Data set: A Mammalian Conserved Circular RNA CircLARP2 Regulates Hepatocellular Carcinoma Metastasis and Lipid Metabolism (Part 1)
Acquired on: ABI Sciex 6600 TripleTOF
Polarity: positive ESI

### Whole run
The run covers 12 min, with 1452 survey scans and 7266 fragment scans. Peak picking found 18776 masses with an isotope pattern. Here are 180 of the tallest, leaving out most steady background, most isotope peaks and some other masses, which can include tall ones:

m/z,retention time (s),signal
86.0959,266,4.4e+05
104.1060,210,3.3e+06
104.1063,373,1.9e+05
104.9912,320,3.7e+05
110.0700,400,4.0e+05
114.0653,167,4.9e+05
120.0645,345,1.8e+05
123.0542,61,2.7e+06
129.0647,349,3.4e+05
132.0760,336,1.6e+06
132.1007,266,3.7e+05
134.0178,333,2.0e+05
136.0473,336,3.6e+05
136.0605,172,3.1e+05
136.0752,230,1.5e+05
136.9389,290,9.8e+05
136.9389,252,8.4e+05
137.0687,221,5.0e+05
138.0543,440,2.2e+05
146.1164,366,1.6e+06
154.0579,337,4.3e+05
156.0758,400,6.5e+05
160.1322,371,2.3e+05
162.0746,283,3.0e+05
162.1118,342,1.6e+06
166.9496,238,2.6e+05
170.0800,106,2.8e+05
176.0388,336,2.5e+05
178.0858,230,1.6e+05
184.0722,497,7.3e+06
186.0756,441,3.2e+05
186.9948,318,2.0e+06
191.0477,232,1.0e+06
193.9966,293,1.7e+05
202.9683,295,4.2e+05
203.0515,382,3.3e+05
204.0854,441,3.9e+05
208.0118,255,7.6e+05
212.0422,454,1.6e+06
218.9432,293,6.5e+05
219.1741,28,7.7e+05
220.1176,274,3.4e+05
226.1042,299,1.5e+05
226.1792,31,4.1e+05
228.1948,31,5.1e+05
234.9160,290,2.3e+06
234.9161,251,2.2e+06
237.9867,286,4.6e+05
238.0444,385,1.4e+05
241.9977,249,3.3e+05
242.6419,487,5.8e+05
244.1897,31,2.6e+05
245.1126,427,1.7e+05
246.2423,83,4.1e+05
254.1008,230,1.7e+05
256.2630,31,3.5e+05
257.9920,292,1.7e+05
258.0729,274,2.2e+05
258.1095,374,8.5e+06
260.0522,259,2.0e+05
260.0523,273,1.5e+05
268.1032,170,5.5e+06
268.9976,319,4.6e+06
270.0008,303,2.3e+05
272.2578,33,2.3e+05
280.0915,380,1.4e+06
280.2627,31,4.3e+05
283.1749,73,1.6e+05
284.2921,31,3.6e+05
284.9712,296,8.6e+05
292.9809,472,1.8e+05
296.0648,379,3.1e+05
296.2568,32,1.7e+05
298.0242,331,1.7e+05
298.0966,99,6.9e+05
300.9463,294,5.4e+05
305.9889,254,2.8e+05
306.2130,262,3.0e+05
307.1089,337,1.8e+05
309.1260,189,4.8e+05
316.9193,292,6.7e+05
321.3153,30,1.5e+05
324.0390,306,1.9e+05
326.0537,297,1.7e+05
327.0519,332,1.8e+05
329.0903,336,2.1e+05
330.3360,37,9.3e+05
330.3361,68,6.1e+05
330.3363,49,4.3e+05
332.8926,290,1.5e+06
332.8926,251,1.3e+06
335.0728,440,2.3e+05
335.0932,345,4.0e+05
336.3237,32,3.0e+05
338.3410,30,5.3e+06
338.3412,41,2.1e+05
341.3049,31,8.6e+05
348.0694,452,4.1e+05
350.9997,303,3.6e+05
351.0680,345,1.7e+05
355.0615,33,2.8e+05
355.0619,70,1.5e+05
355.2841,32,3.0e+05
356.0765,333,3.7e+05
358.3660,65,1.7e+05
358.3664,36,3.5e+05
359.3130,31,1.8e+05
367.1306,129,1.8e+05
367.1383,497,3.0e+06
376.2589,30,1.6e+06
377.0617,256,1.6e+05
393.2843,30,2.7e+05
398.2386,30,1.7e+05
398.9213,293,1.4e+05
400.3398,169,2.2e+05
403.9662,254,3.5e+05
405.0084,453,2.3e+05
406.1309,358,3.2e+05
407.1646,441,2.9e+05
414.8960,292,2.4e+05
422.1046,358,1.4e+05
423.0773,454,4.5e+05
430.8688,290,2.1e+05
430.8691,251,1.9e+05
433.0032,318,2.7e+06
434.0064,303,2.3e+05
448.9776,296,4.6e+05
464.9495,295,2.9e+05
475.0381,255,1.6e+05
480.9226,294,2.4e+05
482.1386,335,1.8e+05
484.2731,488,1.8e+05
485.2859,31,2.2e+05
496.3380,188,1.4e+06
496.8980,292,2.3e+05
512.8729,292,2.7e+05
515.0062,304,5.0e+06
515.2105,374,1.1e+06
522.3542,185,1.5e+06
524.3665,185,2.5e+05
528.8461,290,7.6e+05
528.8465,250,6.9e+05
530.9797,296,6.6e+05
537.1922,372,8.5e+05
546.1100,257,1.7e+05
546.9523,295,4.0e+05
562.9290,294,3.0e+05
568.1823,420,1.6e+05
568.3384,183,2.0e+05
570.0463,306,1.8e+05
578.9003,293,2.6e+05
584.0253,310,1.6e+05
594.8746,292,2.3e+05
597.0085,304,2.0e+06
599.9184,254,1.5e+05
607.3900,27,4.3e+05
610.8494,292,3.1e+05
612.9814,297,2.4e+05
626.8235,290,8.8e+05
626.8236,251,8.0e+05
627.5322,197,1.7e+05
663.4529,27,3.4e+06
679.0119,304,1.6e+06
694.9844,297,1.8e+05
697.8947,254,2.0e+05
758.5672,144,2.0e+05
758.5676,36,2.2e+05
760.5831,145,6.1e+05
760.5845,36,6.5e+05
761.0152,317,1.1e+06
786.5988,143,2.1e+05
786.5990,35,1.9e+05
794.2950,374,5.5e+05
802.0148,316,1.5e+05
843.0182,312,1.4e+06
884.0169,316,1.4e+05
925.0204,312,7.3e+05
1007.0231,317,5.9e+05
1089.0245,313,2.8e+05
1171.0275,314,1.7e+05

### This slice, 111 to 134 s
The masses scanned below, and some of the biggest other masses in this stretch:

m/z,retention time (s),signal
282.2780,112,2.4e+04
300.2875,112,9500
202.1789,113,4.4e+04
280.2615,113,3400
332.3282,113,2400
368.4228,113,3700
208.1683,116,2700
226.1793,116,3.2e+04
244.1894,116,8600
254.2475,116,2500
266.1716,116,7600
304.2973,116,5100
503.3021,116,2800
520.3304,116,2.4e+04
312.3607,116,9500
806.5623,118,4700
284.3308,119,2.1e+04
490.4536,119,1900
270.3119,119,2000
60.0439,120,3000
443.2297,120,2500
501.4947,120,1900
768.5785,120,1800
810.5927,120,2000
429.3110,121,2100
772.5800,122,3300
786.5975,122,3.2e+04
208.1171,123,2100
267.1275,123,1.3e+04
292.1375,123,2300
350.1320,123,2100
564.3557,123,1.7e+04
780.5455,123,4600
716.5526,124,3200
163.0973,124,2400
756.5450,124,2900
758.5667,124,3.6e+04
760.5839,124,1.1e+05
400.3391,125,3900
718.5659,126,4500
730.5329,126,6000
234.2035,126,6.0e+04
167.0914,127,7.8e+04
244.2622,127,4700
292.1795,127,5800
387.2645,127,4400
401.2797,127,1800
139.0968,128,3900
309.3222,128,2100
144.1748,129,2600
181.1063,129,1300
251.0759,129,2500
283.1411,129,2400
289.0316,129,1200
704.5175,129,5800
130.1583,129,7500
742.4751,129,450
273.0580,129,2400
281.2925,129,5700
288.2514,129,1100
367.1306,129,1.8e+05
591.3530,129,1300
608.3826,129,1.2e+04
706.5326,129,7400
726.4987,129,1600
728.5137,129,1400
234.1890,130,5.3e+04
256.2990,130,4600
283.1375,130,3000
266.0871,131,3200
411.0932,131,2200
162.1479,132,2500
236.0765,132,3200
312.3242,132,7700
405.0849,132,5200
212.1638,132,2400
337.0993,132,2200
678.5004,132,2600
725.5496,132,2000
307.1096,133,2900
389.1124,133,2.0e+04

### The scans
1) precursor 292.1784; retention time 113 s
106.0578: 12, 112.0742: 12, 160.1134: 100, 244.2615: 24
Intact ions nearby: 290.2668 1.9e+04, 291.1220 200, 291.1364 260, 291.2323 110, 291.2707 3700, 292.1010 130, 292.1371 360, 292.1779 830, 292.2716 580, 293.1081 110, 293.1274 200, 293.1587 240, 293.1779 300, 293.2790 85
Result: The ion is C19H22N3+. This scan alone may not settle the call. Estimated probability 0.97. The spectrum may be mixed.
Peaks: 160.1134 C11H14N+

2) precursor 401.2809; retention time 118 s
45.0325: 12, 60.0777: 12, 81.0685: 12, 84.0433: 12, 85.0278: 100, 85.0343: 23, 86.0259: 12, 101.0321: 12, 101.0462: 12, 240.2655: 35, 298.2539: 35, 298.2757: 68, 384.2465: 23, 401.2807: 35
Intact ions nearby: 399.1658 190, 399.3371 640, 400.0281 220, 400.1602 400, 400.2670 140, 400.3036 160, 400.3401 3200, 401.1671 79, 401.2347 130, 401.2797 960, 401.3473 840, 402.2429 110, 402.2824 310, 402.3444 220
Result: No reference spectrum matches. No formula scored well. By mass alone: 45.0325 C2H5O+. The spectrum may be mixed.

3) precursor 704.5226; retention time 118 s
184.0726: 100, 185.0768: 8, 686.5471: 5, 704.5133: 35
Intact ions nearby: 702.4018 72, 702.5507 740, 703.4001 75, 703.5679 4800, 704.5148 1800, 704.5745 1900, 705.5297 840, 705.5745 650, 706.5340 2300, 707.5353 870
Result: phosphatidylcholine; PC 30:1; C38H74NO8P; [M+H]+. Only the total of carbons and double bonds is known.
Peaks: 704.5133 C38H75NO8P+ (precursor); 184.0726 C5H15NO4P+

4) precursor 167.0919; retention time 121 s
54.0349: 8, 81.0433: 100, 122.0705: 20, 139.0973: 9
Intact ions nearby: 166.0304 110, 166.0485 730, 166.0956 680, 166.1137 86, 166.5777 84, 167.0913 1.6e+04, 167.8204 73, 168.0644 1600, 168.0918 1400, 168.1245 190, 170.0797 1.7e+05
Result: Tentatively 4-amino-5-formamidomethyl-2-methylpyrimidine, Cc1ncc(CNC=O)c(N)n1 (C7H10N4O, [M+H]+). Estimated probability 0.65. Class: Diazines.
Candidates for C7H10N4O [M+H]+, with the chance of each: 4-amino-5-formamidomethyl-2-methylpyrimidine, Cc1ncc(CNC=O)c(N)n1 (65%); something else (35%)
Peaks: 139.0973 C6H11N4+; 122.0705 C6H8N3+; 81.0433 C4H5N2+; 54.0349 C3H4N+

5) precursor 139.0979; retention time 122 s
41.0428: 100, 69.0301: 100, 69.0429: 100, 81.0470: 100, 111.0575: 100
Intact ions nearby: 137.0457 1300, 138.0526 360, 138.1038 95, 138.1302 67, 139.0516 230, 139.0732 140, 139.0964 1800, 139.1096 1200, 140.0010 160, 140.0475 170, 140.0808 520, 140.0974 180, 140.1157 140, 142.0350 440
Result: Ion formula probably C6H11N4+. Some main peaks are unassigned, so the spectrum may be mixed.

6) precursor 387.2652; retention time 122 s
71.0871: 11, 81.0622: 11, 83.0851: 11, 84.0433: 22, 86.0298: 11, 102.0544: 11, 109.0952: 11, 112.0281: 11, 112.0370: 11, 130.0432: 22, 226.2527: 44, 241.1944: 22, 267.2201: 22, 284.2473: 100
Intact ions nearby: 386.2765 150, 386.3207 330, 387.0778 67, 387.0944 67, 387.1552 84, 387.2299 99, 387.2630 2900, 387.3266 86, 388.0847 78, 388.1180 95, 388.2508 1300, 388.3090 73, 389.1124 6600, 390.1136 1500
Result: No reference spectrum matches. No formula scored well. By mass alone: 102.0544 C4H8NO2+, 83.0851 C6H11+.

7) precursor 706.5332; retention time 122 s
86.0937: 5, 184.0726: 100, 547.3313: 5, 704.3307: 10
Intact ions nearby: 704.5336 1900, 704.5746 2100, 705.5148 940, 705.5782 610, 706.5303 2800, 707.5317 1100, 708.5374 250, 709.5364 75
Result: Likely the lipid PC 30:0 (C38H76NO8P, [M+H]+). This scan alone may not settle the call. Estimated probability 0.89.
Peaks: 184.0726 C5H15NO4P+

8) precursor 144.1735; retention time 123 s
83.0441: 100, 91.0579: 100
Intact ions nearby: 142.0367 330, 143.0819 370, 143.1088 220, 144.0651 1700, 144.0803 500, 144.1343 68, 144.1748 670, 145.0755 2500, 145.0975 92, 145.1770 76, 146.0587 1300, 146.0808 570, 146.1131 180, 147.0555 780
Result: Ion formula probably C9H22N+. This scan alone may not settle the call. The spectrum may be mixed.

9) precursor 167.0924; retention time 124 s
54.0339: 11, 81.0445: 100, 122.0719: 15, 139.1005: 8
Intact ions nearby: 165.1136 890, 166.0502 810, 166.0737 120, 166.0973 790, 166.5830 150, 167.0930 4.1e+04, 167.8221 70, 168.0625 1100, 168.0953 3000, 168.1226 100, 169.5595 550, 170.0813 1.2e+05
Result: Tentatively 4-amino-5-formamidomethyl-2-methylpyrimidine, Cc1ncc(CNC=O)c(N)n1 (C7H10N4O, [M+H]+). Estimated probability 0.66. Class: Diazines.
Candidates for C7H10N4O [M+H]+, with the chance of each: 4-amino-5-formamidomethyl-2-methylpyrimidine, Cc1ncc(CNC=O)c(N)n1 (66%); something else (34%)
Peaks: 122.0719 C6H8N3+; 81.0445 C4H5N2+; 54.0339 C3H4N+

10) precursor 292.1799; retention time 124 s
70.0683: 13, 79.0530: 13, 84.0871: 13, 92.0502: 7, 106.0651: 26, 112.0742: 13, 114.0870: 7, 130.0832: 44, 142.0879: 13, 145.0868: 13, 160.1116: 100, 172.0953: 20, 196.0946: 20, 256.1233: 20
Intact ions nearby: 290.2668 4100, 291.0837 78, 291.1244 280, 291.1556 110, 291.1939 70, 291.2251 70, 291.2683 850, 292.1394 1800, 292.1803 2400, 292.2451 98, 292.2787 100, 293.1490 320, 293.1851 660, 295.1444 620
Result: Ion formula probably C19H22N3+. Some main peaks are unassigned, so the spectrum may be mixed.

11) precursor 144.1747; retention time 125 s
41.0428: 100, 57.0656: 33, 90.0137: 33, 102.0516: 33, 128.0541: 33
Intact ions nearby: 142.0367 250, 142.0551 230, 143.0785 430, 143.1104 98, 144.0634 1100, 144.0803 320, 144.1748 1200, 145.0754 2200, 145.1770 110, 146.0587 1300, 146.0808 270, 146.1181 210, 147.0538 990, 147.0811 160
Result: Ion formula probably C9H22N+. This scan alone may not settle the call. Some main peaks are unassigned, so the spectrum may be mixed. The spectrum may be mixed.

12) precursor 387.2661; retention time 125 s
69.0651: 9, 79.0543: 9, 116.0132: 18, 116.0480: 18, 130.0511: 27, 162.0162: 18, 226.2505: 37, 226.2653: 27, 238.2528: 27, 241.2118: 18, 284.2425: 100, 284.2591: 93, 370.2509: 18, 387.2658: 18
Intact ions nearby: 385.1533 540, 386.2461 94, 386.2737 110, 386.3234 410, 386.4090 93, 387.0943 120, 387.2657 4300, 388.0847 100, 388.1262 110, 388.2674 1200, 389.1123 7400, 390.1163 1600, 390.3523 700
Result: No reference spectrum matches. Ranked ion formulas (unconfirmed): C20H39N2O3S+ 0.19. By mass alone: 79.0543 C6H7+.

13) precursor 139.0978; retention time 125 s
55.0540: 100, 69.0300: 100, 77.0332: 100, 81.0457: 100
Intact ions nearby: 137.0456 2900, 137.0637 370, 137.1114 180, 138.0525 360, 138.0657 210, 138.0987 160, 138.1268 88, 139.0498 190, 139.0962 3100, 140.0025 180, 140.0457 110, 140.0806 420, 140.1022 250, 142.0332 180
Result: The ion is C6H11N4+. May be an in-source fragment. Estimated probability 0.92.
Peaks: 81.0457 C4H5N2+; 55.0540 C4H7+

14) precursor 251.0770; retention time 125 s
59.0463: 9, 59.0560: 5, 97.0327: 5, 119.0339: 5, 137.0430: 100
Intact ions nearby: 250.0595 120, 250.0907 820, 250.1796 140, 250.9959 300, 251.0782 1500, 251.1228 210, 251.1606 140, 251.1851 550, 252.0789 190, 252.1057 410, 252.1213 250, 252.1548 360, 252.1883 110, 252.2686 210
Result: C10H11N4O4+; most likely C10H10N4O4 as [M+H]+. No structure assigned. Estimated probability 0.98.
Candidates for C10H10N4O4 [M+H]+, with the chance of each: O=c1[nH]cnc2c1ncn2C1OC(CO)=CC1O (7%); O=c1[nH]cnc2c1ncn2C1C=C(O)C(CO)O1 (in silico) (4%); something else (89%)

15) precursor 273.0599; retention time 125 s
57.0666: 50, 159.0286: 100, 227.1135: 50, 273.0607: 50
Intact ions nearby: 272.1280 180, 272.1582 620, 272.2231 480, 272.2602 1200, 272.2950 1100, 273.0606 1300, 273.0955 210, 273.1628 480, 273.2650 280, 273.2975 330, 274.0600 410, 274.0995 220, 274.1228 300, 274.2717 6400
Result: Appears at about the same time as scan 14, and together they fit one molecule, C10H10N4O4, as [M+H]+ there and [M+Na]+ here. The ion is then C10H10N4NaO4+.

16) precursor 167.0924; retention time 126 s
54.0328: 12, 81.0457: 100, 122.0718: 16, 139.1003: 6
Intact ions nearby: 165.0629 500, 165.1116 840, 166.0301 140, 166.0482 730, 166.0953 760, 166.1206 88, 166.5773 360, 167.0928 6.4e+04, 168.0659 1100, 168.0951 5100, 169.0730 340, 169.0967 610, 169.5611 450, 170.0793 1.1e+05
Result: Tentatively 4-amino-5-formamidomethyl-2-methylpyrimidine, Cc1ncc(CNC=O)c(N)n1 (C7H10N4O, [M+H]+). Estimated probability 0.66. Class: Diazines.
Candidates for C7H10N4O [M+H]+, with the chance of each: 4-amino-5-formamidomethyl-2-methylpyrimidine, Cc1ncc(CNC=O)c(N)n1 (66%); something else (34%)
Peaks: 122.0718 C6H8N3+; 81.0457 C4H5N2+; 54.0328 C3H4N+

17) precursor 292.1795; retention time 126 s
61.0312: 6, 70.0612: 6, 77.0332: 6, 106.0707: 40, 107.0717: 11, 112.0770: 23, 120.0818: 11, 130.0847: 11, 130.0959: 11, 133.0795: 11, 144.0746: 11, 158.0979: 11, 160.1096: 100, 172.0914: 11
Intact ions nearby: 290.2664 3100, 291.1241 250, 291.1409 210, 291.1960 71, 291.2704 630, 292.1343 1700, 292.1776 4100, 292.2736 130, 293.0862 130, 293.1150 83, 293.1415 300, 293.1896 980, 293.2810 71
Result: Ion formula probably C19H22N3+. This scan alone may not settle the call. Some main peaks are unassigned, so the spectrum may be mixed.

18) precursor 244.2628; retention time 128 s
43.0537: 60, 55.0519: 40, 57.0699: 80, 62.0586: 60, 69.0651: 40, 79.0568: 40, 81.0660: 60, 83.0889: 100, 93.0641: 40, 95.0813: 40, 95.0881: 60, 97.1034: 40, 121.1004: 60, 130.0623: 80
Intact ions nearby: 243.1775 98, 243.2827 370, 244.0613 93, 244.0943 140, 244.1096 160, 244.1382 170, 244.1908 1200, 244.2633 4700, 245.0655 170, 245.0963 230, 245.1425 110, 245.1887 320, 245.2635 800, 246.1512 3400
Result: Ion formula probably C15H34NO+. This scan alone may not settle the call. Some main peaks are unassigned, so the spectrum may be mixed.

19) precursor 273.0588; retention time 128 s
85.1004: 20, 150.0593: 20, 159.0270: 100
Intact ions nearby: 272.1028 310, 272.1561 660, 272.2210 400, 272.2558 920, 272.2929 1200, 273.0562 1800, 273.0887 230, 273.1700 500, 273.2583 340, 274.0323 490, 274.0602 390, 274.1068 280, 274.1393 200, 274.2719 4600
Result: Elutes with scan 14, and together they fit one molecule, C10H10N4O4, as [M+H]+ there and [M+Na]+ here. That would make the ion C10H10N4NaO4+.
Peaks: 159.0270 C5H4N4NaO+

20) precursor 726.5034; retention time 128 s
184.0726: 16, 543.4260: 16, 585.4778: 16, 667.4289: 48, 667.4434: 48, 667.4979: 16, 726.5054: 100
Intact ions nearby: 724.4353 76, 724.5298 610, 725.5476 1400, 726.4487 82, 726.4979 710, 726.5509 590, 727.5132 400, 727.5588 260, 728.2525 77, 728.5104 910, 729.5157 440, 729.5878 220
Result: Comes out with scan 3, and the two masses fit one molecule, C38H74NO8P, as [M+H]+ there and [M+Na]+ here. That would make the ion C38H74NNaO8P+.
Peaks: 726.5054 C38H74NNaO8P+ (precursor); 667.4289 C35H65NaO8P+

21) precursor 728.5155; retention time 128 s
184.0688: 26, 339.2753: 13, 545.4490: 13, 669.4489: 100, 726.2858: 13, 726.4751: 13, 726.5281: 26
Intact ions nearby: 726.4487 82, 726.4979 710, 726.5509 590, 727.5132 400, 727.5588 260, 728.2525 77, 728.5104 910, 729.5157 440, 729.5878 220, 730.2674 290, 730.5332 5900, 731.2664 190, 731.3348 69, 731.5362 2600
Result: Elutes with scan 7, and the two masses fit one molecule, C38H76NO8P, as [M+H]+ there and [M+Na]+ here. Tentatively the lipid PC 30:0 (C38H76NO8P, [M+Na]+). Another ion of the same compound would help confirm this. Estimated probability 0.58.
Peaks: 669.4489 C35H67NaO8P+

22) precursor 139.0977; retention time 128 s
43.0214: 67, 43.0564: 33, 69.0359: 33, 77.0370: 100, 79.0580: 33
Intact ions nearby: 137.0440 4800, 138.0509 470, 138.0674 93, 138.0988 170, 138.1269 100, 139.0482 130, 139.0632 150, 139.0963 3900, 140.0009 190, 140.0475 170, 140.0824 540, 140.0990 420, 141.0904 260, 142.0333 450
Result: Ion formula probably C6H11N4+. May be an in-source fragment. Some main peaks are unassigned, so the spectrum may be mixed.

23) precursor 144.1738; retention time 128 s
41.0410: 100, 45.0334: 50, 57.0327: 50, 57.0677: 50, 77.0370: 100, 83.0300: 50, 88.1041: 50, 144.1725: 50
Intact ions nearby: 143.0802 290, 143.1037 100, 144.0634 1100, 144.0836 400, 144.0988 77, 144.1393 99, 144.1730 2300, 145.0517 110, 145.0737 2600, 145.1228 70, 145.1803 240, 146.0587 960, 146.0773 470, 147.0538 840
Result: Ion formula probably C9H22N+. This scan alone may not settle the call. Some main peaks are unassigned, so the spectrum may be mixed.

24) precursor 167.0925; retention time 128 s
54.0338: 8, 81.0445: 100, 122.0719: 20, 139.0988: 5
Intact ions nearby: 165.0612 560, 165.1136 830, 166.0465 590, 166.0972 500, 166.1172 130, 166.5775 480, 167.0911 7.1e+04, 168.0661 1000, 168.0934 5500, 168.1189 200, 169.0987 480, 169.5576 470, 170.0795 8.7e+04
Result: Tentatively 4-amino-5-formamidomethyl-2-methylpyrimidine, Cc1ncc(CNC=O)c(N)n1 (C7H10N4O, [M+H]+). Estimated probability 0.66. Class: Diazines.
Candidates for C7H10N4O [M+H]+, with the chance of each: 4-amino-5-formamidomethyl-2-methylpyrimidine, Cc1ncc(CNC=O)c(N)n1 (66%); something else (34%)
Peaks: 139.0988 C6H11N4+; 122.0719 C6H8N3+; 81.0445 C4H5N2+; 54.0338 C3H4N+

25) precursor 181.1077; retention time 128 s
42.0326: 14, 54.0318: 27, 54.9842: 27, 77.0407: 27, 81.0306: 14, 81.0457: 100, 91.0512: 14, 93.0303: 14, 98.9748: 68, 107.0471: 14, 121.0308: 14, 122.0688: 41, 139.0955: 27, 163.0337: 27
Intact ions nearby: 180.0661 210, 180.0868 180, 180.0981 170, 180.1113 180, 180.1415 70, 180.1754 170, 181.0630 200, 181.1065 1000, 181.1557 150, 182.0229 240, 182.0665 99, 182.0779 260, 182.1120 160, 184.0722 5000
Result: Ion formula probably C8H13N4O+. Another ion of the same compound would help confirm this. Some main peaks are unassigned, so the spectrum may be mixed.

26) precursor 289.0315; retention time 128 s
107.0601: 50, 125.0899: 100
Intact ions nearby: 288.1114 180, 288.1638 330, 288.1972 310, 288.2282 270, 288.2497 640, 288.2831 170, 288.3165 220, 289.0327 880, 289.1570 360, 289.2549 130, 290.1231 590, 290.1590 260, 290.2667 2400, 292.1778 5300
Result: Comes out with scan 14, and together they fit one molecule, C10H10N4O4, as [M+H]+ there and [M+K]+ here. The ion is then C10H10KN4O4+.

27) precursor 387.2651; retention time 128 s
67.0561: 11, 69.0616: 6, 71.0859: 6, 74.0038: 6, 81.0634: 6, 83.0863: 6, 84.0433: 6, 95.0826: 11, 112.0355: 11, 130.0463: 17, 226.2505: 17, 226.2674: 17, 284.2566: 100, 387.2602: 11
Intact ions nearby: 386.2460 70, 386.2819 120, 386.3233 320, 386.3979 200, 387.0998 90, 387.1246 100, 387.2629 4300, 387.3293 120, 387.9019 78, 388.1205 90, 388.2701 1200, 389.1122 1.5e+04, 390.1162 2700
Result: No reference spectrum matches. No formula scored well. By mass alone: 83.0863 C6H11+, 71.0859 C5H11+.

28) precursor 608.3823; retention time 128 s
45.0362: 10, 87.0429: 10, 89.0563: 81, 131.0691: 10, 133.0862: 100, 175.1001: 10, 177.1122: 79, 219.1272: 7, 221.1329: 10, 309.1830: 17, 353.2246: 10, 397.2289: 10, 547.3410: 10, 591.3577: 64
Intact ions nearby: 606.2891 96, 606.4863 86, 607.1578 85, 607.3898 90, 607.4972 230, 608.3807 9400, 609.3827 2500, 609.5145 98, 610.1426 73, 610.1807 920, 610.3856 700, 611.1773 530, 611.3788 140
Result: Likely HO-PEG13-OH, OCCOCCOCCOCCOCCOCCOCCOCCOCCOCCOCCOCCOCCO (C26H54O14, [M+NH4]+). Estimated probability 0.82. Class: Organooxygen compounds.
Candidates for C26H54O14 [M+NH4]+, with the chance of each: HO-PEG13-OH, OCCOCCOCCOCCOCCOCCOCCOCCOCCOCCOCCOCCOCCO (82%); something else (18%)
Peaks: 591.3577 C26H55O14+; 309.1830 C21H25O2+; 221.1329 C17H17+; 177.1122 C8H17O4+ (piece *CCOCCOCCOCCO); 133.0862 C6H13O3+ (piece *CCOCCOCCO); 131.0691 C6H11O3+; 87.0429 C4H7O2+

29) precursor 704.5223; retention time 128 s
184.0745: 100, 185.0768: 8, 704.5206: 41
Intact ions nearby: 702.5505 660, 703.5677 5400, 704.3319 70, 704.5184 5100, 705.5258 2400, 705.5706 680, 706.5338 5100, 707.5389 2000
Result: Fragments are those of a phosphatidylcholine. Mass fits PC 30:1, C38H74NO8P, as [M+H]+. Only the total of carbons and double bonds is known.

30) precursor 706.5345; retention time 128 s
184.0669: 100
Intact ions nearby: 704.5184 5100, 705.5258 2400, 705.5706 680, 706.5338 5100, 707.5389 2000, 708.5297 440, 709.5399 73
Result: The ion is C38H77NO8P+. This scan alone may not settle the call. Some main peaks are unassigned, so the spectrum may be mixed.

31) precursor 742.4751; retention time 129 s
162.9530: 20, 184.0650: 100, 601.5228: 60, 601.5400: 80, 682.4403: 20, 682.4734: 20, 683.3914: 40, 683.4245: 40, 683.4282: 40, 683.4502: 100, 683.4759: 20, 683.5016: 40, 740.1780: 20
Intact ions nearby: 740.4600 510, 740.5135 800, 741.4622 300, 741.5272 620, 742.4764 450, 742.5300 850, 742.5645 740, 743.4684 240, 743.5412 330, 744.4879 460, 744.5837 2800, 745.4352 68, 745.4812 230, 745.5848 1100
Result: Ion formula probably C38H74KNO8P+. Another ion of the same compound would help confirm this. The spectrum may be mixed.

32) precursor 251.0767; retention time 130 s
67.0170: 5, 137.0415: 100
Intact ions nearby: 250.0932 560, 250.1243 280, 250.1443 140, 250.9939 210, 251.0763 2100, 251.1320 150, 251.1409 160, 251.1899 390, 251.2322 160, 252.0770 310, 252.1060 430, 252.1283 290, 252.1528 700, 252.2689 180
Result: C10H11N4O4+; most likely C10H10N4O4 as [M+H]+. No structure assigned. Estimated probability 0.98.
Candidates for C10H10N4O4 [M+H]+, with the chance of each: O=c1[nH]cnc2c1ncn2C1OC(CO)=CC1O (7%); O=c1[nH]cnc2c1ncn2C1C=C(O)C(CO)O1 (in silico) (4%); something else (89%)
Peaks: 67.0170 C4H3O+

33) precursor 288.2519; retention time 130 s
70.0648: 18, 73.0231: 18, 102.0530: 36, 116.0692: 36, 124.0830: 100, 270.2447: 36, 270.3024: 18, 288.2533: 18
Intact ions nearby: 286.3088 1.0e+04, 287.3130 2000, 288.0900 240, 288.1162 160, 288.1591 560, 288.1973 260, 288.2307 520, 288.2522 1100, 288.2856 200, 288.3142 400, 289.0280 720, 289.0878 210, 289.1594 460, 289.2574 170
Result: Ion formula probably C16H34NO3+. Some main peaks are unassigned, so the spectrum may be mixed. The spectrum may be mixed.

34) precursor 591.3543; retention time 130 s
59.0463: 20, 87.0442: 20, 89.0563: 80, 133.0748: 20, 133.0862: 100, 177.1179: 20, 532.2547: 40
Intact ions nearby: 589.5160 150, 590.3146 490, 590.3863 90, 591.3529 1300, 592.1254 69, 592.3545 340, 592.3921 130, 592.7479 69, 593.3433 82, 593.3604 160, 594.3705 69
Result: Appears at about the same time as scan 28, and together they fit one molecule, C26H54O14, as [M+NH4]+ there and [M+H]+ here. [M+H]+ of C26H54O14; a weak lead is HO-PEG13-OH, OCCOCCOCCOCCOCCOCCOCCOCCOCCOCCOCCOCCOCCO or something close to it. Some main peaks are unassigned, so the spectrum may be mixed.

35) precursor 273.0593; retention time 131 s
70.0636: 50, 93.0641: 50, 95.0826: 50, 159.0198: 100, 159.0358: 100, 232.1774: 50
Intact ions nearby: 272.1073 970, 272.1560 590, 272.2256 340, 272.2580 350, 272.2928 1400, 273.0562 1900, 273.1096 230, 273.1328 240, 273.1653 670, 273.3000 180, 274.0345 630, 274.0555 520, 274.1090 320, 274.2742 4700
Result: Comes out with scan 14, and together they fit one molecule, C10H10N4O4, as [M+H]+ there and [M+Na]+ here. So this ion is probably C10H10N4NaO4+.

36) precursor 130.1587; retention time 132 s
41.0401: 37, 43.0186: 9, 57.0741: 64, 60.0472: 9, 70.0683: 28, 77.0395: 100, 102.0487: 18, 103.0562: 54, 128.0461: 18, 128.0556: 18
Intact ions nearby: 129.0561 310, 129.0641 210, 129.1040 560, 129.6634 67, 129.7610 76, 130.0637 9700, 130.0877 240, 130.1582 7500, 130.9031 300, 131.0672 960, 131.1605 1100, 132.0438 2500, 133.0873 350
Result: Ion formula probably C8H20N+. Some main peaks are unassigned, so the spectrum may be mixed. The spectrum may be mixed.

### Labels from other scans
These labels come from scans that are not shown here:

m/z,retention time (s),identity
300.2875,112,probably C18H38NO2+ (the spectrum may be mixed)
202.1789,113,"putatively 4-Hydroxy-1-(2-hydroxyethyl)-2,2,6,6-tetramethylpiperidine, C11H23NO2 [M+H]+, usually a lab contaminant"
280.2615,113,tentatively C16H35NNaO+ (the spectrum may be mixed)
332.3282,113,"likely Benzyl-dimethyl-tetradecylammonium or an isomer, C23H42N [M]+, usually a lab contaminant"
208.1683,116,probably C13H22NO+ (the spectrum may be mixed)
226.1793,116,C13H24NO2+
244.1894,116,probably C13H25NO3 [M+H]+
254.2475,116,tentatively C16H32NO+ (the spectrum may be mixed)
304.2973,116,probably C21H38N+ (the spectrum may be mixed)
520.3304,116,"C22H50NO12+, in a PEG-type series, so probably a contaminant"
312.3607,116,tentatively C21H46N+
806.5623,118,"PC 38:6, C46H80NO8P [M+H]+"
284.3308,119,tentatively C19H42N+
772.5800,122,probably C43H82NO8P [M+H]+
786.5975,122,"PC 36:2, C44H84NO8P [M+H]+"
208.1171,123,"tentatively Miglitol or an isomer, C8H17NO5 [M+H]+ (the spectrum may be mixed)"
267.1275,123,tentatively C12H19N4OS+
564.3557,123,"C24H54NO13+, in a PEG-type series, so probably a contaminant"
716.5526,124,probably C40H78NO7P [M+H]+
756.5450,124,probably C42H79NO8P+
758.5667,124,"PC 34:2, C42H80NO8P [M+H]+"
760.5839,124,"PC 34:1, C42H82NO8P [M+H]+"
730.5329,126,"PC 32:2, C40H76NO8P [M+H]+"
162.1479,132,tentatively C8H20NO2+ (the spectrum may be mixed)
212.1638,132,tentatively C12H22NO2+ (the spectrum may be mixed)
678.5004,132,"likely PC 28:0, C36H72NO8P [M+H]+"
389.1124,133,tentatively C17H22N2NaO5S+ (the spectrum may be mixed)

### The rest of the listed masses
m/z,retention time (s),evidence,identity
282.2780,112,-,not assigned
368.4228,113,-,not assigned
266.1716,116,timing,probably [M+Na]+ of the molecule that gives 244.1894 (C13H25NO3)
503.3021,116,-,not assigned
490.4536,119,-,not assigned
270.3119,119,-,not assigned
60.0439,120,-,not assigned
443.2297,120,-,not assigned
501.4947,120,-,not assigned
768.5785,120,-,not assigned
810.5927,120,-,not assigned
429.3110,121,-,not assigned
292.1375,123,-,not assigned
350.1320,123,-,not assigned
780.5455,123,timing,probably [M+Na]+ of the molecule that gives 758.5667 (PC 34:2)
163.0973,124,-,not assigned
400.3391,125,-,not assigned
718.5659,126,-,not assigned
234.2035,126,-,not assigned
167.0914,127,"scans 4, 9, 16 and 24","tentatively 4-amino-5-formamidomethyl-2-methylpyrimidine, C7H10N4O [M+H]+"
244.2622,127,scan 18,tentatively C15H34NO+ (the spectrum may be mixed)
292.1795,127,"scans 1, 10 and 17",probably C19H22N3+ (the spectrum may be mixed)
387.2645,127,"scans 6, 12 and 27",not assigned
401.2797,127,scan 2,not assigned
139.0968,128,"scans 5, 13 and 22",tentatively C6H11N4+ (the spectrum may be mixed)
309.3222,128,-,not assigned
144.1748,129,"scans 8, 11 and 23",tentatively C9H22N+ (the spectrum may be mixed)
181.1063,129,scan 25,tentatively C8H13N4O+ (the spectrum may be mixed)
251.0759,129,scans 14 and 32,probably C10H10N4O4 [M+H]+
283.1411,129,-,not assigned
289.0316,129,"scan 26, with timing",probably [M+K]+ of the molecule that gives 251.0759 (C10H10N4O4)
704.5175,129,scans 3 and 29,"PC 30:1, C38H74NO8P [M+H]+"
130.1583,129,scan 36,tentatively C8H20N+ (the spectrum may be mixed)
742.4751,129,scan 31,tentatively C38H74KNO8P+ (the spectrum may be mixed)
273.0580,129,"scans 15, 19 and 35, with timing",probably [M+Na]+ of the molecule that gives 251.0759 (C10H10N4O4)
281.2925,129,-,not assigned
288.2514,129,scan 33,tentatively C16H34NO3+ (the spectrum may be mixed)
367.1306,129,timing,probably [M+H]+ of the molecule that gives 389.1124 (tentatively C17H22N2O5S)
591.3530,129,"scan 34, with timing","probably [M+H]+ of the molecule that gives 608.3826 (likely HO-PEG13-OH), usually a lab contaminant"
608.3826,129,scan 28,"likely HO-PEG13-OH, C26H54O14 [M+NH4]+, usually a lab contaminant"
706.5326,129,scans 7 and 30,"likely PC 30:0, C38H76NO8P [M+H]+"
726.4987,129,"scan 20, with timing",probably [M+Na]+ of the molecule that gives 704.5175 (PC 30:1)
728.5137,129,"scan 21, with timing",probably [M+Na]+ of the molecule that gives 706.5326 (likely PC 30:0)
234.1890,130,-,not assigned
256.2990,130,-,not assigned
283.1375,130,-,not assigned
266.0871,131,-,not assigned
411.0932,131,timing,probably [M+2Na-H]+ of the molecule that gives 389.1124 (tentatively C17H22N2O5S)
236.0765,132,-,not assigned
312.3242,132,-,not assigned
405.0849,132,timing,probably [M+K]+ of the molecule that gives 389.1124 (tentatively C17H22N2O5S)
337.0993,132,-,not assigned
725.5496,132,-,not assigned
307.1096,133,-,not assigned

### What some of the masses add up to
- At 116 s, 2 masses probably come from one molecule, C13H25NO3: 244.1894 [M+H]+ and 266.1716 [M+Na]+.
- At 124 s, 2 masses probably come from one molecule, PC 34:2 (C42H80NO8P): 758.5667 [M+H]+ and 780.5455 [M+Na]+.
- At 129 s, 2 masses probably come from one molecule, PC 30:1 (C38H74NO8P): 704.5175 [M+H]+ and 726.4987 [M+Na]+.
- At 129 s, 3 masses probably come from one molecule, C10H10N4O4: 251.0759 [M+H]+, 273.0580 [M+Na]+ and 289.0316 [M+K]+.
- At 129 s, 2 masses probably come from one molecule, likely HO-PEG13-OH (C26H54O14), usually a lab contaminant: 608.3826 [M+NH4]+ and 591.3530 [M+H]+.
- At 129 s, 2 masses probably come from one molecule, likely PC 30:0 (C38H76NO8P): 706.5326 [M+H]+ and 728.5137 [M+Na]+.
- At 133 s, 4 masses probably come from one molecule, C17H22N2O5S: 389.1124 [M+Na]+, 367.1306 [M+H]+, 405.0849 [M+K]+ and 411.0932 [M+2Na-H]+.